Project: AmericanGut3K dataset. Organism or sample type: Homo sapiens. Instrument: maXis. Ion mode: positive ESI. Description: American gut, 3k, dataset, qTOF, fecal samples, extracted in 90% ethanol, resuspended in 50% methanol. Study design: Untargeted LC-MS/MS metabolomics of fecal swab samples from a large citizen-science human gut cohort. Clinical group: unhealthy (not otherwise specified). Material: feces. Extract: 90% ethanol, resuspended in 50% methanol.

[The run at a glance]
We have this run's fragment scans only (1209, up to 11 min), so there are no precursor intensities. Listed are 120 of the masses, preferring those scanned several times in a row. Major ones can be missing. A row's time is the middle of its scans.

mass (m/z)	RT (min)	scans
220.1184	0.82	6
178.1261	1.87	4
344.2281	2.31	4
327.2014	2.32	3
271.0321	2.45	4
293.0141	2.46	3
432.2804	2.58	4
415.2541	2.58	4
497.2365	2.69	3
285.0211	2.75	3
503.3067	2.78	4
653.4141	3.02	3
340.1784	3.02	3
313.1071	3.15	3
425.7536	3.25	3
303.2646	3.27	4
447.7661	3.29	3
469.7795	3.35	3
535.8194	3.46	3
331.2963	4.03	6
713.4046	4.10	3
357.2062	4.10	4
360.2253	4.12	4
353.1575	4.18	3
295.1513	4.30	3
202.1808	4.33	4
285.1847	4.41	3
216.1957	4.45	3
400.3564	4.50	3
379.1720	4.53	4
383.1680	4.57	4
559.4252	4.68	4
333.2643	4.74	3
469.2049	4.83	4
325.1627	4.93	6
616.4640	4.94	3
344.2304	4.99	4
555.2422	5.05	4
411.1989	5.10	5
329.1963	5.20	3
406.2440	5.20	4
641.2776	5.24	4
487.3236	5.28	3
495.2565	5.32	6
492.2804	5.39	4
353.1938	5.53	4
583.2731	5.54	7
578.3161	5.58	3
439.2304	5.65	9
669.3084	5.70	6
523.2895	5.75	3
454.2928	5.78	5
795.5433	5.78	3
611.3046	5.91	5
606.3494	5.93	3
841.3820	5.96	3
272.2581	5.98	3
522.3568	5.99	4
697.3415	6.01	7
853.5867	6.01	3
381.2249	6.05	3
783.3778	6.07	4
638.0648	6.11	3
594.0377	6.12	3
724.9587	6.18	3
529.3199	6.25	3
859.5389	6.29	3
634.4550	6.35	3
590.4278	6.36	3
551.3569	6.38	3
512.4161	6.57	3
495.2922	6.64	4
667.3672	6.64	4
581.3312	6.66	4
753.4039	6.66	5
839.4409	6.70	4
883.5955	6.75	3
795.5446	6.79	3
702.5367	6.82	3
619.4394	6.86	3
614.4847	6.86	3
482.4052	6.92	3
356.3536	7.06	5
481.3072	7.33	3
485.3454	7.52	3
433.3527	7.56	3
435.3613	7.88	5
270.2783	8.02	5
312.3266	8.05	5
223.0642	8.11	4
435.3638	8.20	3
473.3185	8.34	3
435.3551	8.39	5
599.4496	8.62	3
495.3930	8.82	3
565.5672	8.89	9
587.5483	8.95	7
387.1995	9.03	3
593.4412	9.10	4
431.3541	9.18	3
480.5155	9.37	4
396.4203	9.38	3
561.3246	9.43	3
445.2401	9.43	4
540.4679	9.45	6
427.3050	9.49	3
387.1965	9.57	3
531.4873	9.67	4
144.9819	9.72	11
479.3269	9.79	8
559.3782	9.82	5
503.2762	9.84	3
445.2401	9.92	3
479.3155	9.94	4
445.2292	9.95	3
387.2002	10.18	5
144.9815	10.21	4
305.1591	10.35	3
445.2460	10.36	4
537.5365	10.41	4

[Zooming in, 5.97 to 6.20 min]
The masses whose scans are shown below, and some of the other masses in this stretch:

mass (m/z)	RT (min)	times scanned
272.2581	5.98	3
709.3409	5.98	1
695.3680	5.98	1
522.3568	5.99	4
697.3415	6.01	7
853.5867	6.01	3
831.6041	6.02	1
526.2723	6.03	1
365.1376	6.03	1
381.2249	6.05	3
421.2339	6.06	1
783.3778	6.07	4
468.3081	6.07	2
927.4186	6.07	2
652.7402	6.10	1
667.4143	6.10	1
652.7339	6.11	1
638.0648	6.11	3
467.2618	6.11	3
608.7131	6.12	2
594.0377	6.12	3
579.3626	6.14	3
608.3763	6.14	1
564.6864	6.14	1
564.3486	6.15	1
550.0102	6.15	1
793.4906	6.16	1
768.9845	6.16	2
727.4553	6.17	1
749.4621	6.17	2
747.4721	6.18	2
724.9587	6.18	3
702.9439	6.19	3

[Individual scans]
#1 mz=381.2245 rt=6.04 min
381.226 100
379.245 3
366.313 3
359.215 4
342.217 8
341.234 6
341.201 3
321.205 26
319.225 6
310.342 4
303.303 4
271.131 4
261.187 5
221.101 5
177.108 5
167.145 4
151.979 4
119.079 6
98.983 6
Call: Ion formula probably C19H34NaO6+.

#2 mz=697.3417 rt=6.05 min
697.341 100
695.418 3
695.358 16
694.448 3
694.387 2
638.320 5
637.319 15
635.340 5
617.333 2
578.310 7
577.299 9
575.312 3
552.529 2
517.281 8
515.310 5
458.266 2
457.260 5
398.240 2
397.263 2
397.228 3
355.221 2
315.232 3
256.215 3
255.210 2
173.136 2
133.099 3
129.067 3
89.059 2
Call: Ion formula probably C33H54NaO14+. A better scan would help confirm this.
Fragment ions: 89.059 C4H9O2+ | 255.210 C19H27+ | 315.232 C21H31O2+ | 398.240 C23H35NaO4+• | 457.260 C20H41O11+ | 517.281 C22H45O13+ | 578.310 C31H46O10+• | 635.340 C32H52NaO11+ (CH2O3 lost) | 697.341 precursor

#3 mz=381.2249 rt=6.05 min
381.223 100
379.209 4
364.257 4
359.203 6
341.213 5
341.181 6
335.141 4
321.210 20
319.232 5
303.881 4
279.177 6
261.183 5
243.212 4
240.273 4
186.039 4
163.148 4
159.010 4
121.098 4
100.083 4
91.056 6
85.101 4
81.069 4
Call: Ion formula probably C19H34NaO6+. A better scan would help confirm this.

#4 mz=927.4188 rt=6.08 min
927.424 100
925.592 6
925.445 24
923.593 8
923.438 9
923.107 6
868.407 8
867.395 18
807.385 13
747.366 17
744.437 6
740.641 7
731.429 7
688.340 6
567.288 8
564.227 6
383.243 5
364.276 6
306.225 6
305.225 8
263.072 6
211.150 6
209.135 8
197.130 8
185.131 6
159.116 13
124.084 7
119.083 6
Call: Losses from the precursor: C2H4O2 to 867.395. Small ions: 159.116 C12H15+.

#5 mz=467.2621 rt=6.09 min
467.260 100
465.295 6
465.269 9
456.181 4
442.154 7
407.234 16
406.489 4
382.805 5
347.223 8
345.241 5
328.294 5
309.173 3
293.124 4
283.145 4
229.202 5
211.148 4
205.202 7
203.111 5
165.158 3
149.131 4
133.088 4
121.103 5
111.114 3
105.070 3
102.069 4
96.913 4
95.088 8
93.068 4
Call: Composition C23H40NaO8+; not identified further. A better scan would help confirm this.

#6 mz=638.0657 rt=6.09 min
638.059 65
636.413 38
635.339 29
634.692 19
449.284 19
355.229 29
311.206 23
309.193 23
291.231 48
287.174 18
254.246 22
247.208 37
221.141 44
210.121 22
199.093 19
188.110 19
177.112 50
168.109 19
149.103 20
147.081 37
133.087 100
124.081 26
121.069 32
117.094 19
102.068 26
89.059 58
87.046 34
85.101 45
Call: Small ions: 89.059 C4H9O2+, 85.101 C6H13+.

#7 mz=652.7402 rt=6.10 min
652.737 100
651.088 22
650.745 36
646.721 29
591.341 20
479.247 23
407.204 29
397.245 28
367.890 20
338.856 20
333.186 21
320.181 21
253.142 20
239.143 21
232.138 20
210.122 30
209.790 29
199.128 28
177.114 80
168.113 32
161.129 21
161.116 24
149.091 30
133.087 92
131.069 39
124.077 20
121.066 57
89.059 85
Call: Small ions: 149.091 C5H13N2O3+, 133.087 C6H13O3+, 89.059 C4H9O2+.

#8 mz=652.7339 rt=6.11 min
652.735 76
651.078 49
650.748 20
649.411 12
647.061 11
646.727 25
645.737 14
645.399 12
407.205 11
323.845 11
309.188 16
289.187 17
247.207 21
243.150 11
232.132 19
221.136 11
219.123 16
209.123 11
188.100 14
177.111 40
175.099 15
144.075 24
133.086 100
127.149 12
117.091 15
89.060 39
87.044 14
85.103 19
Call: Small ions: 127.149 C9H19+, 117.091 C6H13O2+, 89.060 C4H9O2+, 87.044 C4H7O2+.

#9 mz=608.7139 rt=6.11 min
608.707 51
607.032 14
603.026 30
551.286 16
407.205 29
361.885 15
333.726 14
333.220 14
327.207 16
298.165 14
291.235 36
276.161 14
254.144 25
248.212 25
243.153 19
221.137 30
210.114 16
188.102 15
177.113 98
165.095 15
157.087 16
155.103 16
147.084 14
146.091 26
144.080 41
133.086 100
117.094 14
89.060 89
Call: Small ions: 146.091 C5H12N3O2+, 144.080 C10H10N+, 89.060 C4H9O2+.

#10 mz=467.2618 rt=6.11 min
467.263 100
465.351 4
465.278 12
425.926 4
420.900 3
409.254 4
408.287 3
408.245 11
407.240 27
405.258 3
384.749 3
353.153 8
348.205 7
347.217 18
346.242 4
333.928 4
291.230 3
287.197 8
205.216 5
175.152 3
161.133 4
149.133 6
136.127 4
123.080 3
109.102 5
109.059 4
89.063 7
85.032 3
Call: Ion formula probably C23H40NaO8+.
Fragment ions: 109.102 C8H13+ | 123.080 C8H11O+ | 149.133 C11H17+ | 161.133 C12H17+ | 287.197 C17H28NaO2+ | 291.230 C17H32NaO2+ | 347.217 C19H32NaO4+ | 407.240 C21H36NaO6+ (C2H4O2 lost) | 409.254 C21H38NaO6+ (C2H2O2 lost) | 467.263 precursor

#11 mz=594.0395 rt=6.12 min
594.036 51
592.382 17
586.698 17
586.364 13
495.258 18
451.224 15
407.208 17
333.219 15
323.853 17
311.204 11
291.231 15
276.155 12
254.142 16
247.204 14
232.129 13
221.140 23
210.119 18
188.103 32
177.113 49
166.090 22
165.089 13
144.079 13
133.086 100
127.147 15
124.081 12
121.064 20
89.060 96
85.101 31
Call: Small ions: 133.086 C6H13O3+, 127.147 C9H19+, 89.060 C4H9O2+, 85.101 C6H13+.

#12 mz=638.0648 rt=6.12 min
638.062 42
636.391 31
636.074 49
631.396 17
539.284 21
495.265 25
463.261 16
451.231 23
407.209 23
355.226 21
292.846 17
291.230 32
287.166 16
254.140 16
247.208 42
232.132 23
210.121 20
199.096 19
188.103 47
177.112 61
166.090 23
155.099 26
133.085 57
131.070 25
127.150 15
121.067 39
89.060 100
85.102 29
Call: Small ions: 89.060 C4H9O2+, 85.102 C6H13+.

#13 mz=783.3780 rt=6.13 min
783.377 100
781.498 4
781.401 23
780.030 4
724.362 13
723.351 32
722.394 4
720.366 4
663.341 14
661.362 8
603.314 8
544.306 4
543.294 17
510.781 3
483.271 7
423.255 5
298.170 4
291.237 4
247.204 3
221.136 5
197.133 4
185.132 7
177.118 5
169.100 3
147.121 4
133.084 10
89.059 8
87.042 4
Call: Losses from the precursor: C6H12O6 to 603.314. Small ions: 169.100 C13H13+, 89.059 C4H9O2+.

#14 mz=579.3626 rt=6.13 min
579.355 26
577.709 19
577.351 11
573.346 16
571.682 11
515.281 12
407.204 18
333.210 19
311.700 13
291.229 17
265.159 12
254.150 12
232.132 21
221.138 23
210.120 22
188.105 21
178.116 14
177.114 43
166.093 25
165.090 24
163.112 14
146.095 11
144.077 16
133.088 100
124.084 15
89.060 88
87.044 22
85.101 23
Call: Small ions: 163.112 C11H15O+, 89.060 C4H9O2+, 87.044 C4H7O2+, 85.101 C6H13+.

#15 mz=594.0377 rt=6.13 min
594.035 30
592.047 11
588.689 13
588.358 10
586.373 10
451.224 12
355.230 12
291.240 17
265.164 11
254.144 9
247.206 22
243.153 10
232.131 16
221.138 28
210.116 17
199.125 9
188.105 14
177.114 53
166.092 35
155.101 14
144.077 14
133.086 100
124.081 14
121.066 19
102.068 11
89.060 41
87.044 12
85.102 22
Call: Small ions: 133.086 C6H13O3+, 89.060 C4H9O2+, 87.044 C4H7O2+.

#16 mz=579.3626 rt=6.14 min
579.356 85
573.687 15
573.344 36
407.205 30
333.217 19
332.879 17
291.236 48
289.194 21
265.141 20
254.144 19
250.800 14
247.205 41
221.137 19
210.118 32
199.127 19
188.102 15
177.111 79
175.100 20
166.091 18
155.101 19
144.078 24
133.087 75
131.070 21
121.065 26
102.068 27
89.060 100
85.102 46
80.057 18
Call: Small ions: 89.060 C4H9O2+, 85.102 C6H13+.

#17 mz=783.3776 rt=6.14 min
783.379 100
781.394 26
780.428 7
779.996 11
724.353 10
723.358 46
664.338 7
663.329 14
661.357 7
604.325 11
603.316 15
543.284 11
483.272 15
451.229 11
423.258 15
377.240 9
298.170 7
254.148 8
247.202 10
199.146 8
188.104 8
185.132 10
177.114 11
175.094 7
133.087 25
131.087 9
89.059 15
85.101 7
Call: Losses from the precursor: C2H4O2 to 723.358, C6H12O6 to 603.316. Small ions: 89.059 C4H9O2+, 85.101 C6H13+.

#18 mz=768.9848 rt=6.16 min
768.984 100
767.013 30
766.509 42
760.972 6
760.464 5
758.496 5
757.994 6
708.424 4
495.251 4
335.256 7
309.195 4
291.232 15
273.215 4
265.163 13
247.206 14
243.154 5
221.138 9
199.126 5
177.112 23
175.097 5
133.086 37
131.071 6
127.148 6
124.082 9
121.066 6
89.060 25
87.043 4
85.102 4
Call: Small ions: 127.148 C9H19+, 121.066 C8H9O+, 89.060 C4H9O2+, 87.043 C4H7O2+, 85.102 C6H13+.

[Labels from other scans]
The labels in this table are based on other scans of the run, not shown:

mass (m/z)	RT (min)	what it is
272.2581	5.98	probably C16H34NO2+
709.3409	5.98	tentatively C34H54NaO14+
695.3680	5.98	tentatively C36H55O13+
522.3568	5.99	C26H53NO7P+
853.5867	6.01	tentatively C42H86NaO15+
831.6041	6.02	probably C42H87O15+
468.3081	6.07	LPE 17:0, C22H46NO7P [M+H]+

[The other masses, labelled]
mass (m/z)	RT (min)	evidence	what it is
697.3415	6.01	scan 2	tentatively C33H54NaO14+
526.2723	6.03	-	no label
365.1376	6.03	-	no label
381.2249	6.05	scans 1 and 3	tentatively C19H34NaO6+
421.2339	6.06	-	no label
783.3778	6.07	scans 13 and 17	no label
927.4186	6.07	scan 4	no label
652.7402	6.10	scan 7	no label
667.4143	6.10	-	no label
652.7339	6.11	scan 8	no label
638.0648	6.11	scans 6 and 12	no label
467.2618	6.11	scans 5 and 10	probably C23H40NaO8+
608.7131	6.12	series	probably an ethoxylated polymer, one of a series 44.026 Da apart in neutral mass
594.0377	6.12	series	probably an ethoxylated polymer, one of a series 44.026 Da apart in neutral mass
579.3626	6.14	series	probably an ethoxylated polymer, one of a series 44.026 Da apart in neutral mass
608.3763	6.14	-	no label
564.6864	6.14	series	probably an ethoxylated polymer, one of a series 44.026 Da apart in neutral mass
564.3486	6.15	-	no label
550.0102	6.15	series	probably an ethoxylated polymer, one of a series 44.026 Da apart in neutral mass
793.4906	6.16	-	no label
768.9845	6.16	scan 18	no label
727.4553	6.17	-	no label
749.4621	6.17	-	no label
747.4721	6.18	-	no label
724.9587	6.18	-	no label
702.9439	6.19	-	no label